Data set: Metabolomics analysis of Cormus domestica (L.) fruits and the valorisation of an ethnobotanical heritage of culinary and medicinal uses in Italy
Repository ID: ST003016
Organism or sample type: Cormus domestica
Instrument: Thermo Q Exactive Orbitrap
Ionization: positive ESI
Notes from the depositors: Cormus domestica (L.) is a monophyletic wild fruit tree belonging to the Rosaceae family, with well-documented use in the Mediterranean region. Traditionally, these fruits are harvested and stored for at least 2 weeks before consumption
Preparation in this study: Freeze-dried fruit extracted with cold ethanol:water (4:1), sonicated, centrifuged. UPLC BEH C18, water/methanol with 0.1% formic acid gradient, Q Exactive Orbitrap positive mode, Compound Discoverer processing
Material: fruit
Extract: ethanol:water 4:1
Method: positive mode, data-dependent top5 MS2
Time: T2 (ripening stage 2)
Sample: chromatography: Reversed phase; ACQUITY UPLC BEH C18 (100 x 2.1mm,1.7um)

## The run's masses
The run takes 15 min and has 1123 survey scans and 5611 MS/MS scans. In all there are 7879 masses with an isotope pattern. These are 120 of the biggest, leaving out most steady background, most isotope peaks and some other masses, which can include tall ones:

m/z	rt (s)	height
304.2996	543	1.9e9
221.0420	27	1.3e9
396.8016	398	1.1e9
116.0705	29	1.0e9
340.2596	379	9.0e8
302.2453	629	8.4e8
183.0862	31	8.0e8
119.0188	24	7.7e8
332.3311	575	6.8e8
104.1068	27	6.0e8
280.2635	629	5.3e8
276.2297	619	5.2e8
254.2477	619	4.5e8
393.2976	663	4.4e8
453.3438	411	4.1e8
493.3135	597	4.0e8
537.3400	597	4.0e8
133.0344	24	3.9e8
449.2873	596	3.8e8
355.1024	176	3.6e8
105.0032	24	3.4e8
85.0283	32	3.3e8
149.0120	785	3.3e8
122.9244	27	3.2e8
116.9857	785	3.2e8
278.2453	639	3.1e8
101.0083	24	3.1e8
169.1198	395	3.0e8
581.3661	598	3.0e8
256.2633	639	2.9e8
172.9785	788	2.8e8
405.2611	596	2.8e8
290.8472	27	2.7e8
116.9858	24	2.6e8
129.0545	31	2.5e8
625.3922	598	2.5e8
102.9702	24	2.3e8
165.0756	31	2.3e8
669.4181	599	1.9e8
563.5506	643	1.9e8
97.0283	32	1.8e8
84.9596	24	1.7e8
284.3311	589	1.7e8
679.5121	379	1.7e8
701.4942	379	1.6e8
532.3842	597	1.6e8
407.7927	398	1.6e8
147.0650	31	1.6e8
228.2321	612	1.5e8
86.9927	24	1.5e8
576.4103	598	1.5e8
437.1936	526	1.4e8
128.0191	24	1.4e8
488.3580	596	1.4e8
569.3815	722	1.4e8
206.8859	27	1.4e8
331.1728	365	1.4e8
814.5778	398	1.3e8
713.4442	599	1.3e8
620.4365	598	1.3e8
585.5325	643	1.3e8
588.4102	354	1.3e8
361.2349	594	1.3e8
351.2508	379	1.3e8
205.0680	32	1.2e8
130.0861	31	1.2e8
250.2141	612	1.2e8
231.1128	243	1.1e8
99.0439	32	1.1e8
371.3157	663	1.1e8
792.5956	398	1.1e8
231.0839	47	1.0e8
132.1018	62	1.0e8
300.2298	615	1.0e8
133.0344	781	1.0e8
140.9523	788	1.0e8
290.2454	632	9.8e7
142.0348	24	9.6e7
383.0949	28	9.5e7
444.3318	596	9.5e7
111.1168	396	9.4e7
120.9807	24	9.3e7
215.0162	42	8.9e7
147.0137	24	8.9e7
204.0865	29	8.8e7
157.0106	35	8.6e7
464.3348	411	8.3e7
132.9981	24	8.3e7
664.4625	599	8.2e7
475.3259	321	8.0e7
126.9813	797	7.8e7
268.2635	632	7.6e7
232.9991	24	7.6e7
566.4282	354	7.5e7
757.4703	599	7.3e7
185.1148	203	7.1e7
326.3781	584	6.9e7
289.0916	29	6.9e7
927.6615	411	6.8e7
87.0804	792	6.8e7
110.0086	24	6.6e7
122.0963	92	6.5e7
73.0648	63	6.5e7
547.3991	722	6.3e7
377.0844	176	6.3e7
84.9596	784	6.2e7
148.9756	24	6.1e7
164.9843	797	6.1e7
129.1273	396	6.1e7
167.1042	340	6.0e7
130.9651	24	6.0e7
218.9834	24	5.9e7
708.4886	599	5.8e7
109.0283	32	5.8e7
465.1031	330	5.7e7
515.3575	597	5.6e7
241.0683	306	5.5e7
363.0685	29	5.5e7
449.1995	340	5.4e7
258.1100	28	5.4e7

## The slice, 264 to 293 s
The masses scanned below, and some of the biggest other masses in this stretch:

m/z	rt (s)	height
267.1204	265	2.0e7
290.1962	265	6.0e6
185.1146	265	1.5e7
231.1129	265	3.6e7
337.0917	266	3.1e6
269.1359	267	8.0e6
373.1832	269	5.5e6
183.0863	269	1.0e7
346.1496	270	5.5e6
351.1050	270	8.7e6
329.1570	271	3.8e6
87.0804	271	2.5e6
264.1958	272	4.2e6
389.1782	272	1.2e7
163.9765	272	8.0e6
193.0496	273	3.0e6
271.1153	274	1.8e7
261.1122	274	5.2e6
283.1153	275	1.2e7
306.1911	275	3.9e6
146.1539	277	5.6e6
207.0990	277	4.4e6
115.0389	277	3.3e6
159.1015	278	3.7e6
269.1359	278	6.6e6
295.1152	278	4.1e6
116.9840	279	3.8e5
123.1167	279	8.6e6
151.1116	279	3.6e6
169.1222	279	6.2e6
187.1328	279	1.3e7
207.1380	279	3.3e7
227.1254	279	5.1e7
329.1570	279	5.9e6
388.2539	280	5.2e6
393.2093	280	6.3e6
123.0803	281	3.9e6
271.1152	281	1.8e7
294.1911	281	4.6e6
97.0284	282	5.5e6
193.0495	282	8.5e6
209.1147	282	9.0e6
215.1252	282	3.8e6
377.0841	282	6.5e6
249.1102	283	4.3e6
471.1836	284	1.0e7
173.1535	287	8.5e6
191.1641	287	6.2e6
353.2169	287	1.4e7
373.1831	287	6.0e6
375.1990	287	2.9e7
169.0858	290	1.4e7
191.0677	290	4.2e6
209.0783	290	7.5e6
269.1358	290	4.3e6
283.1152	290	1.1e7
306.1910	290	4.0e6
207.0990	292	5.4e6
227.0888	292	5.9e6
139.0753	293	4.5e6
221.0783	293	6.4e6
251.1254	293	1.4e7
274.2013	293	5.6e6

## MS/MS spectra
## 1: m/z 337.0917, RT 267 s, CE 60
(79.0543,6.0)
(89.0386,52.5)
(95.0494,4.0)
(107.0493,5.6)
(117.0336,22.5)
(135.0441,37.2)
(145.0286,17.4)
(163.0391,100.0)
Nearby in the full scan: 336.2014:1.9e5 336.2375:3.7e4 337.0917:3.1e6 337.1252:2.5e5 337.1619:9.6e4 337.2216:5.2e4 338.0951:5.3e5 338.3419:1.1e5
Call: The ion is C16H17O8+. Estimated probability 1.00. Class: Cinnamic acids and derivatives.
Fragment ions:
- 79.0543: C6H7+
- 89.0386: C7H5+
- 95.0494: C6H7O+
- 107.0493: C7H7O+
- 117.0336: C8H5O+
- 135.0441: C8H7O2+
- 145.0286: C9H5O2+
- 163.0391: C9H7O3+

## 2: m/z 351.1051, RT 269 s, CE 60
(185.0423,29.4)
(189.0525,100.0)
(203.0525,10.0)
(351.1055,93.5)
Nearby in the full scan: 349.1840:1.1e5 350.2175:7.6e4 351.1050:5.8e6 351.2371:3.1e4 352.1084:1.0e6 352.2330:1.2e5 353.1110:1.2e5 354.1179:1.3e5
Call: Ion C15H20NaO8+, likely [M+Na]+ of C15H20O8; structure open. Estimated probability 0.99.
Fragment ions:
- 185.0423: C6H10NaO5+
- 189.0525: C9H10NaO3+
- 203.0525: C6H12NaO6+
- 351.1055: C15H20NaO8+ (precursor)

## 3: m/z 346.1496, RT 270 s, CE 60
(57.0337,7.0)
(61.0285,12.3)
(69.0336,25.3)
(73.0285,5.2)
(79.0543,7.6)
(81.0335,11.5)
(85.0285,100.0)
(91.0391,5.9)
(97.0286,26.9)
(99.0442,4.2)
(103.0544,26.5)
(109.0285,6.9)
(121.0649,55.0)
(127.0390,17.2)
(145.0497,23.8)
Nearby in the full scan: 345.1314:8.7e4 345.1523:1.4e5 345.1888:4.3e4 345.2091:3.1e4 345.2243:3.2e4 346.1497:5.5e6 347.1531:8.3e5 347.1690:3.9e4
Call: Comes out with scan 2, and the two masses fit one molecule, C15H20O8, as [M+Na]+ there and [M+NH4]+ here. The ion is then C15H24NO8+.
Fragment ions:
- 57.0337: C3H5O+
- 61.0285: C2H5O2+
- 69.0336: C4H5O+
- 73.0285: C3H5O2+
- 79.0543: C6H7+
- 81.0335: C5H5O+
- 85.0285: C4H5O2+
- 91.0391: C3H7O3+
- 97.0286: C5H5O2+
- 99.0442: C5H7O2+
- 103.0544: C8H7+
- 109.0285: C6H5O2+
- 121.0649: C8H9O+
- 127.0390: C6H7O3+
- 145.0497: C6H9O4+
Ranked candidates for C15H20O8 [M+NH4]+:
- 3-phenyllactyl-glucose, O=C(OC1OC(CO)C(O)C(O)C1O)C(O)Cc1ccccc1 0.14
- O=C(O)C(Cc1ccccc1)OC1OC(CO)C(O)C(O)C1O (in silico) 0.06
- O=C(O)C(COC1OC(CO)C(O)C(O)C1O)c1ccccc1 0.03
- something else 0.77

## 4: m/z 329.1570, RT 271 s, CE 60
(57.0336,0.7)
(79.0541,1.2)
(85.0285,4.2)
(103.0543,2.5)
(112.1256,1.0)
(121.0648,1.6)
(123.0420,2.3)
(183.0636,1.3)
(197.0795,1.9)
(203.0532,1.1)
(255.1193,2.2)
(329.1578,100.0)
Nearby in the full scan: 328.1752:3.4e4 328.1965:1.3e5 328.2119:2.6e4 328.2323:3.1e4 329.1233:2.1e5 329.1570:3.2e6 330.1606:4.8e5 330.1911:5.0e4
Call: Ion C14H26NaO7+, likely [M+Na]+ of C14H26O7; structure open. Estimated probability 0.91.
Fragment ions:
- 57.0336: C3H5O+
- 79.0541: C6H7+
- 85.0285: C4H5O2+
- 103.0543: C8H7+
- 121.0648: C8H9O+
- 123.0420: C5H8NaO2+
- 183.0636: C7H12NaO4+
- 197.0795: C8H14NaO4+
- 203.0532: C6H12NaO6+
- 329.1578: C14H26NaO7+ (precursor)

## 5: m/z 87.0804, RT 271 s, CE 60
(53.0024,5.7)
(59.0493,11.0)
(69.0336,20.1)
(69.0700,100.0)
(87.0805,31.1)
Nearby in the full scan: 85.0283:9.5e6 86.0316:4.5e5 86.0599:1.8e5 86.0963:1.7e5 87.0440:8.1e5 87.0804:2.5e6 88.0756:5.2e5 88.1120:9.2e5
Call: Ion C5H11O+, likely [M+H]+ of C5H10O; structure open. Estimated probability 0.93. Class: Organooxygen compounds.
Fragment ions:
- 59.0493: C3H7O+
- 69.0700: C5H9+
- 87.0805: C5H11O+ (precursor)
Ranked candidates for C5H10O [M+H]+:
- 2-methyl-3-buten-2-ol, C=CC(C)(C)O 0.33
- Cyclopentanol, OC1CCCC1 0.08
- 2-Pentanone, CCCC(C)=O 0.03
- Isovaleraldehyde, CC(C)CC=O 0.03
- 2-methylbutanal, CCC(C)C=O 0.03
- something else 0.50

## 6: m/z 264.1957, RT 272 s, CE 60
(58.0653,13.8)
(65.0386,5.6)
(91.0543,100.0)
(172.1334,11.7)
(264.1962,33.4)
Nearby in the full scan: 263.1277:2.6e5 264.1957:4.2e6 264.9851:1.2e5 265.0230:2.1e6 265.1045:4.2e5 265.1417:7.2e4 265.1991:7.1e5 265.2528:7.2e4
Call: Ion C16H26NO2+, likely [M]+ of C16H26NO2; structure open. Estimated probability 0.91. Class: Benzene and substituted derivatives.
Fragment ions:
- 58.0653: C3H8N+
- 65.0386: C5H5+
- 91.0543: C7H7+
- 172.1334: C9H18NO2+
- 264.1962: C16H26NO2+ (precursor)
Ranked candidates for C16H26NO2 [M]+:
- C[N+](C)(CCCCCCC(=O)O)Cc1ccccc1 (in silico) 0.18
- something else 0.82

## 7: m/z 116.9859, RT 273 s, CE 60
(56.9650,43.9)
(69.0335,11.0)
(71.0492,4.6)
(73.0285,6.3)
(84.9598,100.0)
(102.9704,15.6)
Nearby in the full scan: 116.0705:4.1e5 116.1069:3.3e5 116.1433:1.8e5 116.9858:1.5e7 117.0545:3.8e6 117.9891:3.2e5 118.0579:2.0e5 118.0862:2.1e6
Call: Reads as inorganic or metal-containing ion. Estimated probability 0.80.

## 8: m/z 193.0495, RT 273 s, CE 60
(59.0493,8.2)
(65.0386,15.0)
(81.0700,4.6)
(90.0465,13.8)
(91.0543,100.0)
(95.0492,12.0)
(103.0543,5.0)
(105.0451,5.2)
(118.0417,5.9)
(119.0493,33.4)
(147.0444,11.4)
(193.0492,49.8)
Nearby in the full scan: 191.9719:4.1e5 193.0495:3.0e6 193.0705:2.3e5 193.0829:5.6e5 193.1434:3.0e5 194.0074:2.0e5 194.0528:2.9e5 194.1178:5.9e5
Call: Ion C10H9O4+, likely [M+H]+ of C10H8O4; structure open. Estimated probability 0.83.
Fragment ions:
- 65.0386: C5H5+
- 90.0465: C7H6+•
- 91.0543: C7H7+
- 95.0492: C6H7O+
- 103.0543: C8H7+
- 119.0493: C8H7O+
- 147.0444: C9H7O2+
- 193.0492: C10H9O4+ (precursor)

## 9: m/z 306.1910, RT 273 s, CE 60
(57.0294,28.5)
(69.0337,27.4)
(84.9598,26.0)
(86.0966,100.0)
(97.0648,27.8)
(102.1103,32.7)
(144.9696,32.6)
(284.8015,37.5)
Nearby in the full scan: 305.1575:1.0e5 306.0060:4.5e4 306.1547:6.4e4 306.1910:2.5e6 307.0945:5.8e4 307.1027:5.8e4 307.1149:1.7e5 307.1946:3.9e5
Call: [M+H]+ of C14H27NO6; a weak lead is amiprilose, CN(C)CCCOC1C(C(O)CO)OC2OC(C)(C)OC21 or something close to it. Much of the strong signal is not assigned to this ion.

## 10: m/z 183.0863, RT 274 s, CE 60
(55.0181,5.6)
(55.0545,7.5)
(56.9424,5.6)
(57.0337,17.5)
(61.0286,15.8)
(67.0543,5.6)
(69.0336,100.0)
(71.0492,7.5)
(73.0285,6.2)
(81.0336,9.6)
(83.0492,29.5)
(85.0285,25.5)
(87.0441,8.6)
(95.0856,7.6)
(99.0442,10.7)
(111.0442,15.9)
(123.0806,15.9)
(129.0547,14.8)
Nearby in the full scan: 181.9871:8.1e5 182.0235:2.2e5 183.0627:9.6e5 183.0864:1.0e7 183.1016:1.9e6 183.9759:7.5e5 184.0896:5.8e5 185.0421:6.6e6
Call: [M+H]+ of C6H14O6. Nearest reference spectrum Mannitol, C(O)(CO)C(O)C(O)C(O)CO; the fit is partial, so an isomer is as likely. (Organic oxygen compounds > Organooxygen compounds).
Fragment ions:
- 55.0181: C3H3O+
- 55.0545: C4H7+
- 57.0337: C3H5O+
- 61.0286: C2H5O2+
- 67.0543: C5H7+
- 69.0336: C4H5O+
- 71.0492: C4H7O+
- 73.0285: C3H5O2+
- 81.0336: C5H5O+
- 83.0492: C5H7O+
- 85.0285: C4H5O2+
- 87.0441: C4H7O2+
- 99.0442: C5H7O2+
- 111.0442: C6H7O2+
- 129.0547: C6H9O3+

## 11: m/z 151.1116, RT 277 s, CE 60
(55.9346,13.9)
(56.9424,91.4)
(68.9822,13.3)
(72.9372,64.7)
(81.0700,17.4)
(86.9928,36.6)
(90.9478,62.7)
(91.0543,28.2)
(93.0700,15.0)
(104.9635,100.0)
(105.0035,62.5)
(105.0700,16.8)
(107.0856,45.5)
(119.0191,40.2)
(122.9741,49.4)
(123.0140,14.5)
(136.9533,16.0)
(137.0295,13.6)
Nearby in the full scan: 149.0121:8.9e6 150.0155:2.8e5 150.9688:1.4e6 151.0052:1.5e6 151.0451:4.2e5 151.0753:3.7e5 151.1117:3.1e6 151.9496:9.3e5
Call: The ion is C10H15O+. Much of the strong signal is not assigned to this ion. The spectrum may be mixed.

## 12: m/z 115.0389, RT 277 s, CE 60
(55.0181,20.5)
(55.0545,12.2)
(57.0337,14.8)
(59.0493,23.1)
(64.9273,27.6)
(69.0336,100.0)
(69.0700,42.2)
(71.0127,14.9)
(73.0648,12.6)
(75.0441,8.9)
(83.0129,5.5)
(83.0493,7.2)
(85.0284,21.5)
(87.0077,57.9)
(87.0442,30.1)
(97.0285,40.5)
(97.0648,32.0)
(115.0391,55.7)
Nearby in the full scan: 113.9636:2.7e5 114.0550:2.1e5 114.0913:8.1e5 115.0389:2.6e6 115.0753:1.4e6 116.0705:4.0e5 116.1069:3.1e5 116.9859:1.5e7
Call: Ion C5H7O3+, likely [M+H]+ of C5H6O3; structure open. Estimated probability 0.96.
Fragment ions:
- 55.0181: C3H3O+
- 57.0337: C3H5O+
- 59.0493: C3H7O+
- 69.0336: C4H5O+
- 71.0127: C3H3O2+
- 83.0129: C4H3O2+
- 85.0284: C4H5O2+
- 87.0077: C3H3O3+
- 87.0442: C4H7O2+
- 97.0285: C5H5O2+
- 115.0391: C5H7O3+ (precursor)
Ranked candidates for C5H6O3 [M+H]+:
- CC1=C(O)C(=O)CO1 0.20
- 3,4-dihydrodioxepin-5-one, O=C1C=COOCC1 0.10
- 2H-pyran-4,5-diol, OC1=CCOC=C1O 0.05
- 2,7-dioxabicyclo[4.1.0]heptan-5-one, O=C1CCOC2OC12 0.05
- something else 0.60

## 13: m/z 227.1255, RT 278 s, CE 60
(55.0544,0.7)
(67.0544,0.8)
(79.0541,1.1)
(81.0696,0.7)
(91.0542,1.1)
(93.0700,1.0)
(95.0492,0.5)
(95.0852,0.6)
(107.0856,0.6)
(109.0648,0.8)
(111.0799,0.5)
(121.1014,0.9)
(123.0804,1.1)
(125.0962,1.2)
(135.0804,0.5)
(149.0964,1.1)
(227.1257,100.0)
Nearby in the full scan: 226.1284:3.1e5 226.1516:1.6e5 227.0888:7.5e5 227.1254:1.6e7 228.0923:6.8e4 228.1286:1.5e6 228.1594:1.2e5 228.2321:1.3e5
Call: Ion C10H20NaO4+, likely [M+Na]+ of C10H20O4; structure open. Estimated probability 0.88.
Fragment ions:
- 55.0544: C4H7+
- 67.0544: C5H7+
- 79.0541: C6H7+
- 81.0696: C6H9+
- 91.0542: C7H7+
- 93.0700: C7H9+
- 95.0492: C6H7O+
- 95.0852: C7H11+
- 107.0856: C8H11+
- 109.0648: C7H9O+
- 111.0799: C7H11O+
- 121.1014: C9H13+
- 123.0804: C8H11O+
- 125.0962: C8H13O+
- 135.0804: C9H11O+
- 149.0964: C10H13O+
- 227.1257: C10H20NaO4+ (precursor)

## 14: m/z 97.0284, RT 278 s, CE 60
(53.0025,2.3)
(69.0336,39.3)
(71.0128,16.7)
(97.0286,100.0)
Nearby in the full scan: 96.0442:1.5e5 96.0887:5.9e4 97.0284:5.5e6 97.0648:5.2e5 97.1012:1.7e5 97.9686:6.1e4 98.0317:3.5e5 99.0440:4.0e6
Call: The ion is C5H5O2+. Estimated probability 1.00.
Fragment ions:
- 53.0025: C3HO+
- 69.0336: C4H5O+
- 71.0128: C3H3O2+
- 97.0286: C5H5O2+ (precursor)

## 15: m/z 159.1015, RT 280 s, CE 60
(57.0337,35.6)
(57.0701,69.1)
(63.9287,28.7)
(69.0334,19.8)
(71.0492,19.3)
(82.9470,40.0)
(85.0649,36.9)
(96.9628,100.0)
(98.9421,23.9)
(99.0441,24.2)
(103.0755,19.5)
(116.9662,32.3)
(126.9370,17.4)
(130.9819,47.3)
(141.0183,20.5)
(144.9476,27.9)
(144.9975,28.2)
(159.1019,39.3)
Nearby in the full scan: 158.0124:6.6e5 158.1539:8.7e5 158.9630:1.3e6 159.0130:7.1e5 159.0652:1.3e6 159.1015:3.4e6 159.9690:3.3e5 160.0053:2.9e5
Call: Ion C8H15O3+, likely [M+H]+ of C8H14O3; structure open. Much of the strong signal is not assigned to this ion. The spectrum may be mixed.

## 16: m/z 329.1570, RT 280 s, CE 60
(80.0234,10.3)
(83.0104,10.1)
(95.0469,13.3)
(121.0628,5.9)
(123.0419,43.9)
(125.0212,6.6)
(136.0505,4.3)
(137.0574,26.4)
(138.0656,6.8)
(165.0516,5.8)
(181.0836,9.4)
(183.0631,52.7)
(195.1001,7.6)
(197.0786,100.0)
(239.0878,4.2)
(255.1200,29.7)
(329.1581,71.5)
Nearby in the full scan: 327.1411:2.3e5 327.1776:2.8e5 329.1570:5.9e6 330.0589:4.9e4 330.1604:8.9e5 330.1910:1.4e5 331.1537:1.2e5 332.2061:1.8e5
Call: Ion C14H26NaO7+, likely [M+Na]+ of C14H26O7; structure open. Estimated probability 0.80.
Fragment ions:
- 83.0104: C2H4NaO2+
- 95.0469: C4H8NaO+
- 121.0628: C6H10NaO+
- 123.0419: C5H8NaO2+
- 125.0212: C4H6NaO3+
- 137.0574: C6H10NaO2+
- 165.0516: C7H10NaO3+
- 181.0836: C8H14NaO3+
- 183.0631: C7H12NaO4+
- 195.1001: C9H16NaO3+
- 197.0786: C8H14NaO4+
- 255.1200: C11H20NaO5+
- 329.1581: C14H26NaO7+ (precursor)

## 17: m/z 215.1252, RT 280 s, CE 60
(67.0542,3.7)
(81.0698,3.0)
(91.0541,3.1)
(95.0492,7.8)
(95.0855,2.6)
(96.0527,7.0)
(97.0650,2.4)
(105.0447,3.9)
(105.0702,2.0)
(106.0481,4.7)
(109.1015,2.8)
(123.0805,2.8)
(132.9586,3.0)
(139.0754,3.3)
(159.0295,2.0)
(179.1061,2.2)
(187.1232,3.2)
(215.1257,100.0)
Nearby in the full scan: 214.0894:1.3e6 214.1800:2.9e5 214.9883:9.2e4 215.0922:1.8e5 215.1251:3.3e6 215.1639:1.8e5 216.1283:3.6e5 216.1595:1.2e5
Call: Fragments with one fitting formula: 139.0754 C8H11O2+, 105.0447 C6H5N2+.

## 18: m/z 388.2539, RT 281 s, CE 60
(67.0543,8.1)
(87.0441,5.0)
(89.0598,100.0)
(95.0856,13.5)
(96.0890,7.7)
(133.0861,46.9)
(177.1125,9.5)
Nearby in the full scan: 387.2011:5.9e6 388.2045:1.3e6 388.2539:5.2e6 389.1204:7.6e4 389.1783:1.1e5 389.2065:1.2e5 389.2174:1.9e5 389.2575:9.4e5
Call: [M+NH4]+ of C16H34O9, probably Octaethylene glycol, OCCOCCOCCOCCOCCOCCOCCOCCO. Estimated probability 0.88. Class: Organooxygen compounds.
Fragment ions:
- 67.0543: C5H7+
- 87.0441: C4H7O2+
- 89.0598: C4H9O2+ (piece *CCOCCO)
- 95.0856: C7H11+
- 133.0861: C6H13O3+ (piece *CCOCCOCCO)
- 177.1125: C8H17O4+ (piece *CCOCCOCCOCCO)
Ranked candidates for C16H34O9 [M+NH4]+:
- Octaethylene glycol, OCCOCCOCCOCCOCCOCCOCCOCCO 0.88
- something else 0.12

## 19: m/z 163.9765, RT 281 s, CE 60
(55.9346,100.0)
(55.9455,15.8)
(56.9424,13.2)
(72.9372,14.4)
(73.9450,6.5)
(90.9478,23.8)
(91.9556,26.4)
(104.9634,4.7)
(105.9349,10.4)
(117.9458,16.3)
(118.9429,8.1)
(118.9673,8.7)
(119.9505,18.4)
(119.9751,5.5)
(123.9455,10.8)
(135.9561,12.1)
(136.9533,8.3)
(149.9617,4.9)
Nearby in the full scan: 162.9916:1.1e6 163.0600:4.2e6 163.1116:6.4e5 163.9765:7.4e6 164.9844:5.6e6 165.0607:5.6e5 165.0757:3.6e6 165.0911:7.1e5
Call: Reads as inorganic or metal-containing ion. Estimated probability 0.80.

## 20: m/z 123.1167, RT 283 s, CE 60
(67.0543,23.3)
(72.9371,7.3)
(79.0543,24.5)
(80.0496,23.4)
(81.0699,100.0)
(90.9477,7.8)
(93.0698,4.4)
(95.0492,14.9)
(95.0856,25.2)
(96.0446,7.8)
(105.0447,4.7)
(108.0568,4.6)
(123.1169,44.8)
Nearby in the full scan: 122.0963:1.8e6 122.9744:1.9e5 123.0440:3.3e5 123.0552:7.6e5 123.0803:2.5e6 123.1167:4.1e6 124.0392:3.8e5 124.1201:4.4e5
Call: The ion is C9H15+. Estimated probability 1.00.
Fragment ions:
- 67.0543: C5H7+
- 79.0543: C6H7+
- 81.0699: C6H9+
- 93.0698: C7H9+
- 95.0856: C7H11+
- 123.1169: C9H15+ (precursor)

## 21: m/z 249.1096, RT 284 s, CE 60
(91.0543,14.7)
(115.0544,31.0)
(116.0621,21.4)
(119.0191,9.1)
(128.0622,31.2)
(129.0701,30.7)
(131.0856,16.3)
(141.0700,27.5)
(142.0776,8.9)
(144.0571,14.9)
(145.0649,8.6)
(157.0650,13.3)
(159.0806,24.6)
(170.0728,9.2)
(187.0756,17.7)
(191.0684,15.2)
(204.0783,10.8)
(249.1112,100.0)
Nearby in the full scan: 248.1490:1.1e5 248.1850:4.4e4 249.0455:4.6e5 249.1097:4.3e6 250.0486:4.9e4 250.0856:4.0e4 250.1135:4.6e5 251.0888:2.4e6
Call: Ion C12H18NaO4+, likely [M+Na]+ of C12H18O4; structure open. This scan alone may not settle the call. Estimated probability 0.82.
Fragment ions:
- 91.0543: C7H7+
- 115.0544: C9H7+
- 116.0621: C9H8+•
- 128.0622: C10H8+•
- 129.0701: C10H9+
- 131.0856: C10H11+
- 141.0700: C11H9+
- 142.0776: C11H10+•
- 144.0571: C10H8O+•
- 145.0649: C10H9O+
- 157.0650: C11H9O+
- 159.0806: C11H11O+
- 191.0684: C9H12NaO3+
- 249.1112: C12H18NaO4+ (precursor)
Ranked candidates for C12H18O4 [M+Na]+:
- CC(=O)CC1CCC2OC3COCC2(C3)O1 0.12
- CC1(C)OC2CC3CC(=O)OC3CC2(C)O1 0.06
- CC1(C)OC2C(O1)C1(C)CC(=O)CC2(C)O1 0.04
- CC1(C)OC2C=CC3OC(C)(C)OC3C2O1 0.03
- something else 0.75

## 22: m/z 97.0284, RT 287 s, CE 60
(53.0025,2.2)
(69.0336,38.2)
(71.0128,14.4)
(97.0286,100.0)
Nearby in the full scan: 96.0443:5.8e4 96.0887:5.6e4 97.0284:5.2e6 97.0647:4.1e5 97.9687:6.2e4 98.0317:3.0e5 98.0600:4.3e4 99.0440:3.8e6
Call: The ion is C5H5O2+. Estimated probability 1.00.
Fragment ions:
- 53.0025: C3HO+
- 69.0336: C4H5O+
- 71.0128: C3H3O2+
- 97.0286: C5H5O2+ (precursor)

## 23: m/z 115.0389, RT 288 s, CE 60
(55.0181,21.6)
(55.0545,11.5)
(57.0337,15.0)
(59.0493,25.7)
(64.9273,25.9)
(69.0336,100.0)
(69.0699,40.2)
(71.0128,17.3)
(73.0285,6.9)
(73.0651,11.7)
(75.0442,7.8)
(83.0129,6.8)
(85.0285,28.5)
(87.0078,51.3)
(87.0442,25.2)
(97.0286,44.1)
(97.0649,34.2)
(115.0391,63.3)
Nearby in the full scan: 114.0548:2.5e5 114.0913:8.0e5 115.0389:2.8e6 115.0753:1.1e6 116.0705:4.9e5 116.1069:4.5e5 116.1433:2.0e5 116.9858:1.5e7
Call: The ion is C5H7O3+. Estimated probability 1.00.
Fragment ions:
- 55.0181: C3H3O+
- 57.0337: C3H5O+
- 59.0493: C3H7O+
- 69.0336: C4H5O+
- 71.0128: C3H3O2+
- 73.0285: C3H5O2+
- 83.0129: C4H3O2+
- 85.0285: C4H5O2+
- 87.0078: C3H3O3+
- 87.0442: C4H7O2+
- 97.0286: C5H5O2+
- 115.0391: C5H7O3+ (precursor)

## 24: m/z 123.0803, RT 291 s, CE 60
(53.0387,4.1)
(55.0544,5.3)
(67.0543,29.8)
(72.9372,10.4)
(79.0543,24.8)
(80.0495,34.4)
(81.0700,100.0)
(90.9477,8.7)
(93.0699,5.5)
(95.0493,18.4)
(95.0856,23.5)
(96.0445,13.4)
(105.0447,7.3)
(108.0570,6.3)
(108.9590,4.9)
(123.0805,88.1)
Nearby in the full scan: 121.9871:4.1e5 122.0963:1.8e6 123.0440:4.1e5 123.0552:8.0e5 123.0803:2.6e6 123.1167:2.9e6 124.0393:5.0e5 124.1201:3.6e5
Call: Ion C8H11O+, likely [M+H]+ of C8H10O; structure open. Estimated probability 0.93. Class: Phenols.
Fragment ions:
- 53.0387: C4H5+
- 55.0544: C4H7+
- 67.0543: C5H7+
- 79.0543: C6H7+
- 81.0700: C6H9+
- 93.0699: C7H9+
- 95.0493: C6H7O+
- 95.0856: C7H11+
- 123.0805: C8H11O+ (precursor)
Ranked candidates for C8H10O [M+H]+:
- 3,4-Xylenol, Cc1ccc(O)cc1C 0.06
- 2-Methylbenzyl alcohol, Cc1ccccc1CO 0.04
- 2,4-dimethylphenol, Cc1ccc(O)c(C)c1 0.04
- 4-Ethylphenol, CCc1ccc(O)cc1 0.04
- 2,6-Xylenol, Cc1cccc(C)c1O 0.04
- something else 0.78

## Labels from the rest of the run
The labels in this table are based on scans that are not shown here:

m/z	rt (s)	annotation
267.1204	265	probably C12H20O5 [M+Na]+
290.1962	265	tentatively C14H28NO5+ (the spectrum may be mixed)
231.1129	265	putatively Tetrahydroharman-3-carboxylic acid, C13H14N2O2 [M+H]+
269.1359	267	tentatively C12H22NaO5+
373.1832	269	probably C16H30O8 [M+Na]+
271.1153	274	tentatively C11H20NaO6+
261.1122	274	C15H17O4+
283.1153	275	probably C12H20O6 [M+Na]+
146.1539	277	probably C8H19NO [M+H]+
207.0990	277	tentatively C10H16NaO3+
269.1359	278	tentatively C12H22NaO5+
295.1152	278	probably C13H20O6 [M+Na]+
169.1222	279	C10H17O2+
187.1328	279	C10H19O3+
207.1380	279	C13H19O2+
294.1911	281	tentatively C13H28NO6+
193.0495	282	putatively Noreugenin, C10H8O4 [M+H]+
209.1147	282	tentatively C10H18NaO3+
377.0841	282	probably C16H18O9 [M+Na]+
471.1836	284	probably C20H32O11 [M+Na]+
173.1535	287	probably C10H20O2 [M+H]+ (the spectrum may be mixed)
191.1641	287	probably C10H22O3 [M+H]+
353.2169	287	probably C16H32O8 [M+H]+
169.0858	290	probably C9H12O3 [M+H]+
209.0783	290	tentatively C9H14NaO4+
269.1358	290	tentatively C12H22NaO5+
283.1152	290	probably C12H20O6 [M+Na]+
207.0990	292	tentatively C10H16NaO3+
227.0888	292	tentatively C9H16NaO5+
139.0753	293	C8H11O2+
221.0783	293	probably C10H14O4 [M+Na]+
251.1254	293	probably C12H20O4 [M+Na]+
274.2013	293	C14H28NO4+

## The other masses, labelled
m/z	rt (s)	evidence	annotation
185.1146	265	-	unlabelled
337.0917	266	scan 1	C16H17O8+
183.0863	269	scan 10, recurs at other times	tentatively Mannitol or an isomer, C6H14O6 [M+H]+ (perhaps background, or a peak's tail)
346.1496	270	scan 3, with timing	probably [M+NH4]+ of the molecule that gives 351.1050 (C15H20O8)
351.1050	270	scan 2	probably C15H20O8 [M+Na]+
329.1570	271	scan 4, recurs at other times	probably C14H26O7 [M+Na]+ (perhaps background, or a peak's tail)
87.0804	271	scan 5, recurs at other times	probably C5H10O [M+H]+ (perhaps background, or a peak's tail)
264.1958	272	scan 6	probably C16H26NO2 [M]+
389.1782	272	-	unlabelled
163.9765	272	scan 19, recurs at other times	probably an inorganic or metal-containing ion (perhaps background, or a peak's tail)
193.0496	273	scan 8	probably C10H8O4 [M+H]+
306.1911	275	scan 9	tentatively amiprilose or an isomer, C14H27NO6 [M+H]+ (the spectrum may be mixed)
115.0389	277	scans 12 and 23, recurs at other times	probably C5H6O3 [M+H]+ (perhaps background, or a peak's tail)
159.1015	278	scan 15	probably C8H14O3 [M+H]+ (the spectrum may be mixed)
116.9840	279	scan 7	probably an inorganic or metal-containing ion
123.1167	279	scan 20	C9H15+
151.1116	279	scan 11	probably C10H15O+ (the spectrum may be mixed)
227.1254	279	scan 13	probably C10H20O4 [M+Na]+
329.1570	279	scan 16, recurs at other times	probably C14H26O7 [M+Na]+ (perhaps background, or a peak's tail)
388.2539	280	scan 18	likely Octaethylene glycol, C16H34O9 [M+NH4]+, usually a lab contaminant
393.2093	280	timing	probably [M+Na]+ of the molecule that gives 388.2539 (likely Octaethylene glycol), usually a lab contaminant
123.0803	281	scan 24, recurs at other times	probably C8H10O [M+H]+ (perhaps background, or a peak's tail)
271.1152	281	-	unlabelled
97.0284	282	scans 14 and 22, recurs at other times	C5H5O2+ (perhaps background, or a peak's tail)
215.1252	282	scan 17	unlabelled
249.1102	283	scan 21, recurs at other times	probably C12H18O4 [M+Na]+ (perhaps background, or a peak's tail)
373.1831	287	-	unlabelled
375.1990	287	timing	probably [M+Na]+ of the molecule that gives 353.2169 (C16H32O8)
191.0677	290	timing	probably [M+Na]+ of the molecule that gives 169.0858 (C9H12O3)
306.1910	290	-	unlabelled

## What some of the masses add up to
- At 270 s, 2 masses probably come from one molecule, C15H20O8: 351.1050 [M+Na]+ and 346.1496 [M+NH4]+.
- At 280 s, 2 masses probably come from one molecule, likely Octaethylene glycol (C16H34O9), usually a lab contaminant: 388.2539 [M+NH4]+ and 393.2093 [M+Na]+.
- At 287 s, 2 masses probably come from one molecule, C16H32O8: 353.2169 [M+H]+ and 375.1990 [M+Na]+.
- At 290 s, 2 masses probably come from one molecule, C9H12O3: 169.0858 [M+H]+ and 191.0677 [M+Na]+.